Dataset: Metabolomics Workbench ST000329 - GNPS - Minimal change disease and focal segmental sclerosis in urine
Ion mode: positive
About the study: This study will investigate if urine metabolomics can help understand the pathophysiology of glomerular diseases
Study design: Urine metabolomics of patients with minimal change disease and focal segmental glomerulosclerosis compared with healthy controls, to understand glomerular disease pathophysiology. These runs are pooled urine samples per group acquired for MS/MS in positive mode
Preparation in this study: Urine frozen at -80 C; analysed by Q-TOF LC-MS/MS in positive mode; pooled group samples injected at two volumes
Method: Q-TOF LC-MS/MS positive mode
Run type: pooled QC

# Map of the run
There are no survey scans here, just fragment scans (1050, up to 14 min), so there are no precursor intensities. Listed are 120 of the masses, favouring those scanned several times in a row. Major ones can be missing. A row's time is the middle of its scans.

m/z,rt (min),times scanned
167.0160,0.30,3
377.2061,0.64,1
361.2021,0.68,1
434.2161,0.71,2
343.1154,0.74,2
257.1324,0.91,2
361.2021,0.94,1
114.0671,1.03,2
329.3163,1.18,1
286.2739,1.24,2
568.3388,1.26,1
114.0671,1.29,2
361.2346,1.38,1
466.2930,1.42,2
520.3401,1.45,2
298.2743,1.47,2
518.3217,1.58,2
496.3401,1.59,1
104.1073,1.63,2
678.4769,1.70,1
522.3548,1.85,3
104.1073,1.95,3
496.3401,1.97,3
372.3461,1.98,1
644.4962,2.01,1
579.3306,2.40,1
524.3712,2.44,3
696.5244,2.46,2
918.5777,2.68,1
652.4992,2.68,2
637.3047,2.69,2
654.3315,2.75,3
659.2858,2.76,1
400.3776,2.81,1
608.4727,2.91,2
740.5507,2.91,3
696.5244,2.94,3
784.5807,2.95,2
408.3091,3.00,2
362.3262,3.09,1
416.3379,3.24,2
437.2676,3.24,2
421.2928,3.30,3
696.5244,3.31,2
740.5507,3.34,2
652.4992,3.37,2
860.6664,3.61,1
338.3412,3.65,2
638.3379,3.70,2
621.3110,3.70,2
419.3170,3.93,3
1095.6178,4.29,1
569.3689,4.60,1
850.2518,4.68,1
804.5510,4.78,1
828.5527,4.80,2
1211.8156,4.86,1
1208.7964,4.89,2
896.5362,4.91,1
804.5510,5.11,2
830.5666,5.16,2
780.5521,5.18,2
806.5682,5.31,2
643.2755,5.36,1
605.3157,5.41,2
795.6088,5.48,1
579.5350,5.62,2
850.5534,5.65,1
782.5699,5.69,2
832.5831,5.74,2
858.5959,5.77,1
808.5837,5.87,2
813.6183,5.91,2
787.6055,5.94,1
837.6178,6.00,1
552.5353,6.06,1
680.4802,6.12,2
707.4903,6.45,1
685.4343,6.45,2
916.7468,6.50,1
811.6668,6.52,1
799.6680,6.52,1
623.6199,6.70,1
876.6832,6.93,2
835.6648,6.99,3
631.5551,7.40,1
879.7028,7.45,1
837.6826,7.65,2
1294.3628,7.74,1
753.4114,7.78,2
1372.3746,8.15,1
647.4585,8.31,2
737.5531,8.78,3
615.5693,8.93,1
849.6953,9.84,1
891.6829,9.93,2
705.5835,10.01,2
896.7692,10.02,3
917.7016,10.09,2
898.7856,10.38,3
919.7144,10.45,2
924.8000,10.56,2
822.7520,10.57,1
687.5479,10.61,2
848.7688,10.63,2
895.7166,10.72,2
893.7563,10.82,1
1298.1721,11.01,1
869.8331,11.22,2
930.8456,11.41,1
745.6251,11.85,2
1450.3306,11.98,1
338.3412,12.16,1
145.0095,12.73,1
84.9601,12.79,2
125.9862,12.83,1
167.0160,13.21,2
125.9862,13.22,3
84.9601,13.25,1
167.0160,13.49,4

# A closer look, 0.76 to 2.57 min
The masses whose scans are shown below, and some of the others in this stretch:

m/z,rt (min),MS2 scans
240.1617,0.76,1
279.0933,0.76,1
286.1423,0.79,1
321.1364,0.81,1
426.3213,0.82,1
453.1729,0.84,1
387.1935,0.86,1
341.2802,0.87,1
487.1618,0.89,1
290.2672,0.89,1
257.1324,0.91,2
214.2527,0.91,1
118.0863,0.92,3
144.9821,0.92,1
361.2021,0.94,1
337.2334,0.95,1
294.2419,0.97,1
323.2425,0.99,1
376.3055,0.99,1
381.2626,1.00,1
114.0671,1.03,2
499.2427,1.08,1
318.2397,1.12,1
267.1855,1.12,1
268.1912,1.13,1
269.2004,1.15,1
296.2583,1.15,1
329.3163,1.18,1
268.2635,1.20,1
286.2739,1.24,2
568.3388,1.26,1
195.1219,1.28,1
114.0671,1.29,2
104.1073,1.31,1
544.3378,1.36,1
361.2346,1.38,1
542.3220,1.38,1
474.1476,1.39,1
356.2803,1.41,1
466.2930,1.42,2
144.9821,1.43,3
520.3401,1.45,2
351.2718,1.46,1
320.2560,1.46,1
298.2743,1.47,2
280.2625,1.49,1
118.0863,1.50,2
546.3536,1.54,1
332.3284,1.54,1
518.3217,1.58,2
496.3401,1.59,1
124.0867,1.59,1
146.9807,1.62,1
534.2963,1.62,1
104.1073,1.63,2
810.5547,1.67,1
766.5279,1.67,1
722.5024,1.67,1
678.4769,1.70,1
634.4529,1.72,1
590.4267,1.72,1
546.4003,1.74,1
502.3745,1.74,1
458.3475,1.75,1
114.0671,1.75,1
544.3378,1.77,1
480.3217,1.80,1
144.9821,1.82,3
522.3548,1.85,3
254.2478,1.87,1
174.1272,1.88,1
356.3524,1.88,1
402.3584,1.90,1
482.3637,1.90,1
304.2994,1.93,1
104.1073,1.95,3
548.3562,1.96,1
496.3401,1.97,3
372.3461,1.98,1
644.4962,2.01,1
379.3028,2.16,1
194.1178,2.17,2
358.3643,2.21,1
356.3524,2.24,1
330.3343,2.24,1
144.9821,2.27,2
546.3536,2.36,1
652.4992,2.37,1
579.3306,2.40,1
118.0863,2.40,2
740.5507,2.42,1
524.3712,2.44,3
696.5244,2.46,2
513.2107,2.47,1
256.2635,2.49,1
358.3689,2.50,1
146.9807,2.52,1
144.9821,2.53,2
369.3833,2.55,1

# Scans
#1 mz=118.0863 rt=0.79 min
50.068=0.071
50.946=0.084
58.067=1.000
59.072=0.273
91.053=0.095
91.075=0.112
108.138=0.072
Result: Ion formula C5H12NO2+; adduct and structure open. Much of the strong signal is not assigned to this ion.

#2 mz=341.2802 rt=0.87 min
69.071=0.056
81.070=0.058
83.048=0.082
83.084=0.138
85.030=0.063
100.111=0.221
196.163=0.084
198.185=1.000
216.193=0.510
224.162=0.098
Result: Unassigned.

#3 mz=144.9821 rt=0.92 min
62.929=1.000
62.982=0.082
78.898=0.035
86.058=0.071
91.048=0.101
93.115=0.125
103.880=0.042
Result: Likely inorganic or metal-containing ion.

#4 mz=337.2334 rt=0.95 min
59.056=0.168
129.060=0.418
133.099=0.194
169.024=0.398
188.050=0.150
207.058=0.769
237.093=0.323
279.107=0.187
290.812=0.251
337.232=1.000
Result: Unknown.

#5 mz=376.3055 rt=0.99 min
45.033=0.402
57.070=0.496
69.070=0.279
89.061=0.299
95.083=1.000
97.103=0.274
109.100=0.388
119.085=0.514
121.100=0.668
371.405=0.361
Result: Best ion formula, uncertain: C20H42NO5+. Much of the strong signal is not assigned to this ion.

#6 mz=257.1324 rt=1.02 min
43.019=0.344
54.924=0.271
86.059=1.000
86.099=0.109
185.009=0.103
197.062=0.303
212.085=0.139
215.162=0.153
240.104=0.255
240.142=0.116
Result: Losses from the precursor: NH3 to 240.104.

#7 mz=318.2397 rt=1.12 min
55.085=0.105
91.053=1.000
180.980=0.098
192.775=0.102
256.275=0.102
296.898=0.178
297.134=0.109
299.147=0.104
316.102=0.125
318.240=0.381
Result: Best ion formula, uncertain: C18H33NNaO2+. This ion alone may not settle the call.

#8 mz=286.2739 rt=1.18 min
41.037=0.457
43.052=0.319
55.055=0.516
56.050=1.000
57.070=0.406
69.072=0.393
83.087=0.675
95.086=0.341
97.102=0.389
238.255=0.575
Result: Tentatively the lipid SPB 17:1;O2 (C17H35NO2, [M+H]+).

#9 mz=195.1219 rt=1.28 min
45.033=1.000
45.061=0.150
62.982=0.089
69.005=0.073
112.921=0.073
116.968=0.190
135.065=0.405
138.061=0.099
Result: Formula candidates: C8H19O5+ 0.20.

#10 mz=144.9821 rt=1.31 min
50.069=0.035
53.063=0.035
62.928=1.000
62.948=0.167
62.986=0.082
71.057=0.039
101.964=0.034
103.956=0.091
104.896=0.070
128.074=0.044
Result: Likely inorganic or metal-containing ion.

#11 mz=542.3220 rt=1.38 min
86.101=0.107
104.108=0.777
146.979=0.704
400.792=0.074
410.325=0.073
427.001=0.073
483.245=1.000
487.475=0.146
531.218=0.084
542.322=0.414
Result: Tentatively the lipid LPC 18:2 (C26H50NO7P, [M+Na]+).
Peak assignments: 542.322 precursor; 483.245 C23H41NaO7P+ (loss of C3H9N); 104.108 C5H14NO+

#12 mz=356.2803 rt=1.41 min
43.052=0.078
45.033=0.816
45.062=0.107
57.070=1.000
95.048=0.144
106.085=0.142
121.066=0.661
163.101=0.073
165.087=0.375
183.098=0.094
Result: Best ion formula, uncertain: C20H38NO4+.
Possible structures for C20H34O4 [M+NH4]+ (probability): 0.22 CC(C)(C)CC(C)(C)c1ccc(OCCOCCOCCO)cc1; 0.78 none of these
Peak assignments: 57.070 C4H9+; 45.033 C2H5O+

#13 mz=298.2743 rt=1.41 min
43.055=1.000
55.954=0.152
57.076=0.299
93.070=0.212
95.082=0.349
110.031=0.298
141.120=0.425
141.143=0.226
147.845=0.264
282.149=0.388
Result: Ion formula C18H36NO2+; adduct and structure open. Much of the strong signal is not assigned to this ion.

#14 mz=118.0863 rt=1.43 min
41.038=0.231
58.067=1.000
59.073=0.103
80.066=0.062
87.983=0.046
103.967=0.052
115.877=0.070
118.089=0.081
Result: Ion formula C5H12NO2+; adduct and structure open. Much of the strong signal is not assigned to this ion.

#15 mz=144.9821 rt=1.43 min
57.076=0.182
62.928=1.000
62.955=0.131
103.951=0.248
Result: Likely inorganic or metal-containing ion.

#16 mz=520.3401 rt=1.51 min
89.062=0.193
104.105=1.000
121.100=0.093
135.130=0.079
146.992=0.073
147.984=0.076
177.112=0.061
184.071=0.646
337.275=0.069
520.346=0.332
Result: Appears at about the same time as scan 11, and together they fit one molecule, C26H50NO7P, as [M+Na]+ there and [M+H]+ here. That would make the ion C26H51NO7P+.

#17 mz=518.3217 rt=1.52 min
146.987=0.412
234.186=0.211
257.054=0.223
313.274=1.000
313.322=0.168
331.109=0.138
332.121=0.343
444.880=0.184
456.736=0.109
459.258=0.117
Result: Tentatively the lipid LPC 16:0 (C24H50NO7P, [M+Na]+).
Peak assignments: 332.121 C12H24NNaO6P+; 313.274 C19H37O3+

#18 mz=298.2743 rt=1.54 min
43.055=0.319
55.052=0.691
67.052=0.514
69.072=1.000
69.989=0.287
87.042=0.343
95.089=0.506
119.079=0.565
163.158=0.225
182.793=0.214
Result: Ion formula C18H36NO2+; adduct and structure open. Much of the strong signal is not assigned to this ion.

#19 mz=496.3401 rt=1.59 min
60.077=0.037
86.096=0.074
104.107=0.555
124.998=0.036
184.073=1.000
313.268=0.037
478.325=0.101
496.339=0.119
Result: Comes out with scan 17, and the two masses fit one molecule, C24H50NO7P, as [M+Na]+ there and [M+H]+ here. Lipid: LPC 16:0 (C24H50NO7P, [M+H]+). Branching and the place of the chain on the backbone are not determined.
Peak assignments: 496.339 precursor; 478.325 C24H49NO6P+ (loss of H2O); 184.073 C5H15NO4P+; 104.107 C5H14NO+; 86.096 C5H12N+

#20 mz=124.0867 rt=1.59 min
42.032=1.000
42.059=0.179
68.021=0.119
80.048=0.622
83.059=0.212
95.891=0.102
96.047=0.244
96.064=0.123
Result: Ion formula C6H10N3+; adduct and structure open. This scan alone may not settle the call. Much of the strong signal is not assigned to this ion.

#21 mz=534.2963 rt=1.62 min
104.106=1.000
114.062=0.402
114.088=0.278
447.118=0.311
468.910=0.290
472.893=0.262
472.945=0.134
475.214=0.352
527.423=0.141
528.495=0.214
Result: Appears at about the same time as scan 19, and together they fit one molecule, C24H50NO7P, as [M+H]+ there and [M+K]+ here. So this ion is probably C24H50KNO7P+.

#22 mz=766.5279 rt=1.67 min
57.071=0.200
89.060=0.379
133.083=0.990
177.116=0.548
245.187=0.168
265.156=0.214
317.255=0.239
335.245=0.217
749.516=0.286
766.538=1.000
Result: Best ion formula, uncertain: C39H76NO13+. This scan alone may not settle the call.

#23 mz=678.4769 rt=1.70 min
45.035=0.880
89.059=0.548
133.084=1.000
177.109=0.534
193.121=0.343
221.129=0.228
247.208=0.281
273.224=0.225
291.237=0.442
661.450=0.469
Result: Best ion formula, uncertain: C35H68NO11+. This scan alone may not settle the call.

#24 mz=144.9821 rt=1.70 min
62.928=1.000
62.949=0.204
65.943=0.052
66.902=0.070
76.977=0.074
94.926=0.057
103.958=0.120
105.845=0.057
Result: Likely inorganic or metal-containing ion. This scan alone may not settle the call.

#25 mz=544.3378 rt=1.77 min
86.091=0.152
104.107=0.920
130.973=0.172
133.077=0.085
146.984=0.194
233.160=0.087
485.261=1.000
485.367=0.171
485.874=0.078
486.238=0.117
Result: Ion C26H52NNaO7P+, likely [M+Na]+ of C26H52NO7P; structure open. Likely class: Glycerophospholipids.
Peak assignments: 485.261 C23H43NaO7P+ (loss of C3H9N); 146.984 C4H4O4P+; 104.107 C5H14NO+

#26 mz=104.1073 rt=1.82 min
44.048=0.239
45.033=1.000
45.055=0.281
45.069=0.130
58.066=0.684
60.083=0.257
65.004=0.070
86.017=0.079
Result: Ion formula C5H14NO+; adduct and structure open. This scan alone may not settle the call.
Peak assignments: 58.066 C3H8N+ (loss of C2H6O); 45.033 C2H5O+ (loss of C3H9N)

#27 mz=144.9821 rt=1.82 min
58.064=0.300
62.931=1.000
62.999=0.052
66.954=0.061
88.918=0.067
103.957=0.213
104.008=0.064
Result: Likely inorganic or metal-containing ion.

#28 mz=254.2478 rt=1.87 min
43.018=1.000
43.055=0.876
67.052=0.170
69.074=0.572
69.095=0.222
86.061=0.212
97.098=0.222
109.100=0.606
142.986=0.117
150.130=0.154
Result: Best ion formula, uncertain: C16H32NO+.
Peak assignments: 109.100 C8H13+; 86.061 C4H8NO+; 43.055 C3H7+; 43.018 C2H3O+

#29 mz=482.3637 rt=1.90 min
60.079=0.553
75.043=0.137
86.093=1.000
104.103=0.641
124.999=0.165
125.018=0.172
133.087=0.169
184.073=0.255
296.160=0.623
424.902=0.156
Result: Ion formula C24H53NO6P+; adduct and structure open. This scan alone may not settle the call.

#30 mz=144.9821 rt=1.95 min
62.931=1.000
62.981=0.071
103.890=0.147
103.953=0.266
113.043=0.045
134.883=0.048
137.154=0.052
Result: Likely inorganic or metal-containing ion.

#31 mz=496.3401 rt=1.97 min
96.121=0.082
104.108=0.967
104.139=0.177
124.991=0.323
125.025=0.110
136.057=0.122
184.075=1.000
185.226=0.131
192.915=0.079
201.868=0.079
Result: Ion formula C24H51NO7P+; adduct and structure open.

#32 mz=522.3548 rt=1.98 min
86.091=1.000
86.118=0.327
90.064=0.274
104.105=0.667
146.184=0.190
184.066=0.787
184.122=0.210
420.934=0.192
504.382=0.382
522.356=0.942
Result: This mass peaks at the same time as that of scan 25, and the two masses fit one molecule, C26H52NO7P, as [M+Na]+ there and [M+H]+ here. That would make the ion C26H53NO7P+.

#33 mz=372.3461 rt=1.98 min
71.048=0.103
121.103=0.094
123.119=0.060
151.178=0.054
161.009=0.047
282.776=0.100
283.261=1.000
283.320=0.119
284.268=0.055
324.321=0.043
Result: Best ion formula, uncertain: C22H46NO3+. This scan alone may not settle the call.
Peak assignments: 283.261 C18H35O2+ (loss of C4H11NO)

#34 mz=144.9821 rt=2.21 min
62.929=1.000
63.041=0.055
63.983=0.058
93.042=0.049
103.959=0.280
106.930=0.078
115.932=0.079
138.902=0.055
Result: Likely inorganic or metal-containing ion.

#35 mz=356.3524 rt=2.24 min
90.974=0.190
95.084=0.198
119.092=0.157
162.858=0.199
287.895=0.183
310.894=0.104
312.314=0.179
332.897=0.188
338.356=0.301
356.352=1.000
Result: Best ion formula, uncertain: C22H46NO2+. Much of the strong signal is not assigned to this ion.

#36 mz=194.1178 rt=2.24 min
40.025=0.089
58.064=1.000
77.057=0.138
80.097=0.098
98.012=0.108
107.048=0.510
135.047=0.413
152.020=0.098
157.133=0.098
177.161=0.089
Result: Ion formula C11H16NO2+; adduct and structure open. Much of the strong signal is not assigned to this ion.

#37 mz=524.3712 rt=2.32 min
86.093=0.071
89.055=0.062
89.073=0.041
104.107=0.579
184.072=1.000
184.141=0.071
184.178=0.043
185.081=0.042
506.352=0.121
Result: Lipid: LPC 18:0 (C26H54NO7P, [M+H]+).
Peak assignments: 185.081 C9H13O4+; 184.072 C5H15NO4P+; 104.107 C5H14NO+

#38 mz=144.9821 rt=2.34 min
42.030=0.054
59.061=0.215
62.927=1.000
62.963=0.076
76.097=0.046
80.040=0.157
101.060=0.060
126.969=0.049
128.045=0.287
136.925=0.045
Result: No confident match or formula.

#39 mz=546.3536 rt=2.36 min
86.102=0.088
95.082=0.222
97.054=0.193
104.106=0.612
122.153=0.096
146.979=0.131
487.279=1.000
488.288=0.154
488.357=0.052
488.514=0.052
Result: Comes out with scan 37, and together they fit one molecule, C26H54NO7P, as [M+H]+ there and [M+Na]+ here. Likely the lipid LPC 18:0 (C26H54NO7P, [M+Na]+).
Peak assignments: 487.279 C23H45NaO7P+ (loss of C3H9N)

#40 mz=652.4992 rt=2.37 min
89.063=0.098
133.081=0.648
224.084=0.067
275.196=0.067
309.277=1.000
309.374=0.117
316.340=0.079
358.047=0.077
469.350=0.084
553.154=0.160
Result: Best ion formula, uncertain: C34H70NO10+.
Peak assignments: 309.277 C20H37O2+

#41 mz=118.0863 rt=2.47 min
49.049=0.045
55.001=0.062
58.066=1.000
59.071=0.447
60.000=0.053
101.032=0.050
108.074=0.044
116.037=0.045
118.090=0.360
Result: Ion formula C5H12NO2+; adduct and structure open.

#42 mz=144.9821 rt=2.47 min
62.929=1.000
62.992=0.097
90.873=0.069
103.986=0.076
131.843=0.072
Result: Best ion formula, uncertain: C2H7ClO3P+. Much of the strong signal is not assigned to this ion.

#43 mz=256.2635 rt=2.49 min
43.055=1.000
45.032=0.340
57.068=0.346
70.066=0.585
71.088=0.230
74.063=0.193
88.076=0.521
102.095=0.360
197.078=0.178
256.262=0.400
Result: Ion C16H34NO+, likely [M+H]+ of C16H33NO; structure open.
Possible structures (probability): 0.10 4-Dodecylmorpholine, CCCCCCCCCCCCN1CCOCC1 as [M+H]+; 0.07 Lauryldiethanolamine, CCCCCCCCCCCCN(CCO)CCO as [M+H-H2O]+; 0.83 none of these
Peak assignments: 256.262 precursor; 88.076 C4H10NO+; 70.066 C4H8N+; 45.032 C2H5O+; 43.055 C3H7+

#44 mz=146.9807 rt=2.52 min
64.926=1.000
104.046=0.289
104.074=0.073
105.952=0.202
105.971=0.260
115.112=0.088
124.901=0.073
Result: Likely inorganic or metal-containing ion.

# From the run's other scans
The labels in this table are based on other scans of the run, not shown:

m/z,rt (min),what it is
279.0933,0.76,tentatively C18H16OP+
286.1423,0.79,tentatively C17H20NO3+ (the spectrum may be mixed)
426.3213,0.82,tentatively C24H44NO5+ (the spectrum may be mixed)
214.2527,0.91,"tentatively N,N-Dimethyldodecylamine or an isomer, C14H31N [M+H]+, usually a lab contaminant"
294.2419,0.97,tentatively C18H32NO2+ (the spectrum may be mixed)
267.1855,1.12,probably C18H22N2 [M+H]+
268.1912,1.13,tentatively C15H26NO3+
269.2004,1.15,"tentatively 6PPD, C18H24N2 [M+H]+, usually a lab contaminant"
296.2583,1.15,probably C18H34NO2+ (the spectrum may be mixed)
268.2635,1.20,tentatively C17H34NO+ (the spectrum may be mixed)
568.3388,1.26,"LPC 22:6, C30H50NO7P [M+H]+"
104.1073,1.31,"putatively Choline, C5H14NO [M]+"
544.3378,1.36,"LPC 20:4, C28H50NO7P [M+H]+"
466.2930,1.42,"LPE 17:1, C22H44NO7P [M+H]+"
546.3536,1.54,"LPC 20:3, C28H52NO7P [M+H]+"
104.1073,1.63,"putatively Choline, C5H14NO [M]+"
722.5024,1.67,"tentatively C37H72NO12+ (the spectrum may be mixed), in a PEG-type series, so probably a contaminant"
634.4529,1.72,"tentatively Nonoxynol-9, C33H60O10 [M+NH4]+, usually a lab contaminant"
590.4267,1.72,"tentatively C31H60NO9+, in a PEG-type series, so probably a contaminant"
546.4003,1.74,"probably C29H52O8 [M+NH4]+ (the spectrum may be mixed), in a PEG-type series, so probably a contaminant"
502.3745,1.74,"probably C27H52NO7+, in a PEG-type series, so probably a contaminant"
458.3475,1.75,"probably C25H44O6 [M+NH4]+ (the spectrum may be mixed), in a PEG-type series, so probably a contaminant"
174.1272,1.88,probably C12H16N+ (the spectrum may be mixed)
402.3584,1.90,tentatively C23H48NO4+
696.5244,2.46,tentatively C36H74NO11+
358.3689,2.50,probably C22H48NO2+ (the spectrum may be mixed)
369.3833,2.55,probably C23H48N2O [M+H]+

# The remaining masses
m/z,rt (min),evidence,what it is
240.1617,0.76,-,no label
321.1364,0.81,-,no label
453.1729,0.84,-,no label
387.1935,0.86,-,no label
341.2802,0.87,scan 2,no label
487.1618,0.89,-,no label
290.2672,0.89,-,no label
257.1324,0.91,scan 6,no label
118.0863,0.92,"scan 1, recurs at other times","probably C5H12NO2+ (the spectrum may be mixed) (perhaps background, or a peak's tail)"
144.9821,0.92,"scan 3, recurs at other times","probably an inorganic or metal-containing ion (perhaps background, or a peak's tail)"
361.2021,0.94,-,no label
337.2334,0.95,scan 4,no label
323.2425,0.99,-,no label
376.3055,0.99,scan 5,tentatively C20H42NO5+ (the spectrum may be mixed)
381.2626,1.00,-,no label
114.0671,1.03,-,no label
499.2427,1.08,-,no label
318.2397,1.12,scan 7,tentatively C18H33NNaO2+
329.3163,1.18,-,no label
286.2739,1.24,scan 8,"tentatively SPB 17:1;O2, C17H35NO2 [M+H]+"
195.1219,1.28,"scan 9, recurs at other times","no label (perhaps background, or a peak's tail)"
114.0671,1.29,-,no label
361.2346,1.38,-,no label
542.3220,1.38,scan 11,"tentatively LPC 18:2, C26H50NO7P [M+Na]+"
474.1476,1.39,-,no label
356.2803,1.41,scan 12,tentatively C20H38NO4+
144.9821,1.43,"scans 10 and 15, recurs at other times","probably an inorganic or metal-containing ion (perhaps background, or a peak's tail)"
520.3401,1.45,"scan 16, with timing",probably [M+H]+ of the molecule that gives 542.3220 (tentatively LPC 18:2)
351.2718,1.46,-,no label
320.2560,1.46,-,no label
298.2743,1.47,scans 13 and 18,probably C18H36NO2+ (the spectrum may be mixed)
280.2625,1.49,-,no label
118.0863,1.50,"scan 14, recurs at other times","probably C5H12NO2+ (the spectrum may be mixed) (perhaps background, or a peak's tail)"
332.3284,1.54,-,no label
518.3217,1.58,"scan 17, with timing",probably [M+Na]+ of the molecule that gives 496.3401 (LPC 16:0)
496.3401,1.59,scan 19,"LPC 16:0, C24H50NO7P [M+H]+"
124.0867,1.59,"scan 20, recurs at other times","probably C6H10N3+ (the spectrum may be mixed) (perhaps background, or a peak's tail)"
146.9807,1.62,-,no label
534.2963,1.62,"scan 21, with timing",probably [M+K]+ of the molecule that gives 496.3401 (LPC 16:0)
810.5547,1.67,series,"probably an ethoxylated polymer, one of a series 44.026 Da apart in neutral mass"
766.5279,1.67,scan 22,"tentatively C39H76NO13+, in a PEG-type series, so probably a contaminant"
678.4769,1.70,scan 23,"tentatively C35H68NO11+, in a PEG-type series, so probably a contaminant"
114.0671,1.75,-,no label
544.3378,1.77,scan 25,probably C26H52NO7P [M+Na]+
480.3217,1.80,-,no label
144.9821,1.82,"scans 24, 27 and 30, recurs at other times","probably an inorganic or metal-containing ion (perhaps background, or a peak's tail)"
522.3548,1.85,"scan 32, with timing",probably [M+H]+ of the molecule that gives 544.3378 (C26H52NO7P)
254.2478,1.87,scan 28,tentatively C16H32NO+
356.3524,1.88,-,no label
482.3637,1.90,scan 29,probably C24H53NO6P+
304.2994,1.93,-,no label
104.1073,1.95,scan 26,probably C5H14NO+
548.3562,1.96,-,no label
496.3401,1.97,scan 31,probably C24H51NO7P+
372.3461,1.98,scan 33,tentatively C22H46NO3+
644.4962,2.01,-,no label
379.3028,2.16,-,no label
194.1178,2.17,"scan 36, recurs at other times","probably C11H16NO2+ (the spectrum may be mixed) (perhaps background, or a peak's tail)"
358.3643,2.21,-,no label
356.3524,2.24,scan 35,tentatively C22H46NO2+ (the spectrum may be mixed)
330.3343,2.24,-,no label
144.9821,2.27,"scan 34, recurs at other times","probably an inorganic or metal-containing ion (perhaps background, or a peak's tail)"
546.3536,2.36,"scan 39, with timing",probably [M+Na]+ of the molecule that gives 524.3712 (LPC 18:0)
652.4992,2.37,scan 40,tentatively C34H70NO10+
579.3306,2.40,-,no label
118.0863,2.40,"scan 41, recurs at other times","probably C5H12NO2+ (perhaps background, or a peak's tail)"
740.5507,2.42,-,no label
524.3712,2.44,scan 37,"LPC 18:0, C26H54NO7P [M+H]+"
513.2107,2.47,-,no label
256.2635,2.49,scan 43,probably C16H33NO [M+H]+
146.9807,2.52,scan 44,probably an inorganic or metal-containing ion
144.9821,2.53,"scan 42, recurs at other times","tentatively C2H7ClO3P+ (the spectrum may be mixed) (perhaps background, or a peak's tail)"

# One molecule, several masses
- At 1.38 min, 2 masses probably come from one molecule, tentatively LPC 18:2 (C26H50NO7P): 542.3220 [M+Na]+ and 520.3401 [M+H]+.
- At 1.59 min, 3 masses probably come from one molecule, LPC 16:0 (C24H50NO7P): 496.3401 [M+H]+, 518.3217 [M+Na]+ and 534.2963 [M+K]+.
- At 1.77 min, 2 masses probably come from one molecule, C26H52NO7P: 544.3378 [M+Na]+ and 522.3548 [M+H]+.
- At 2.44 min, 2 masses probably come from one molecule, LPC 18:0 (C26H54NO7P): 524.3712 [M+H]+ and 546.3536 [M+Na]+.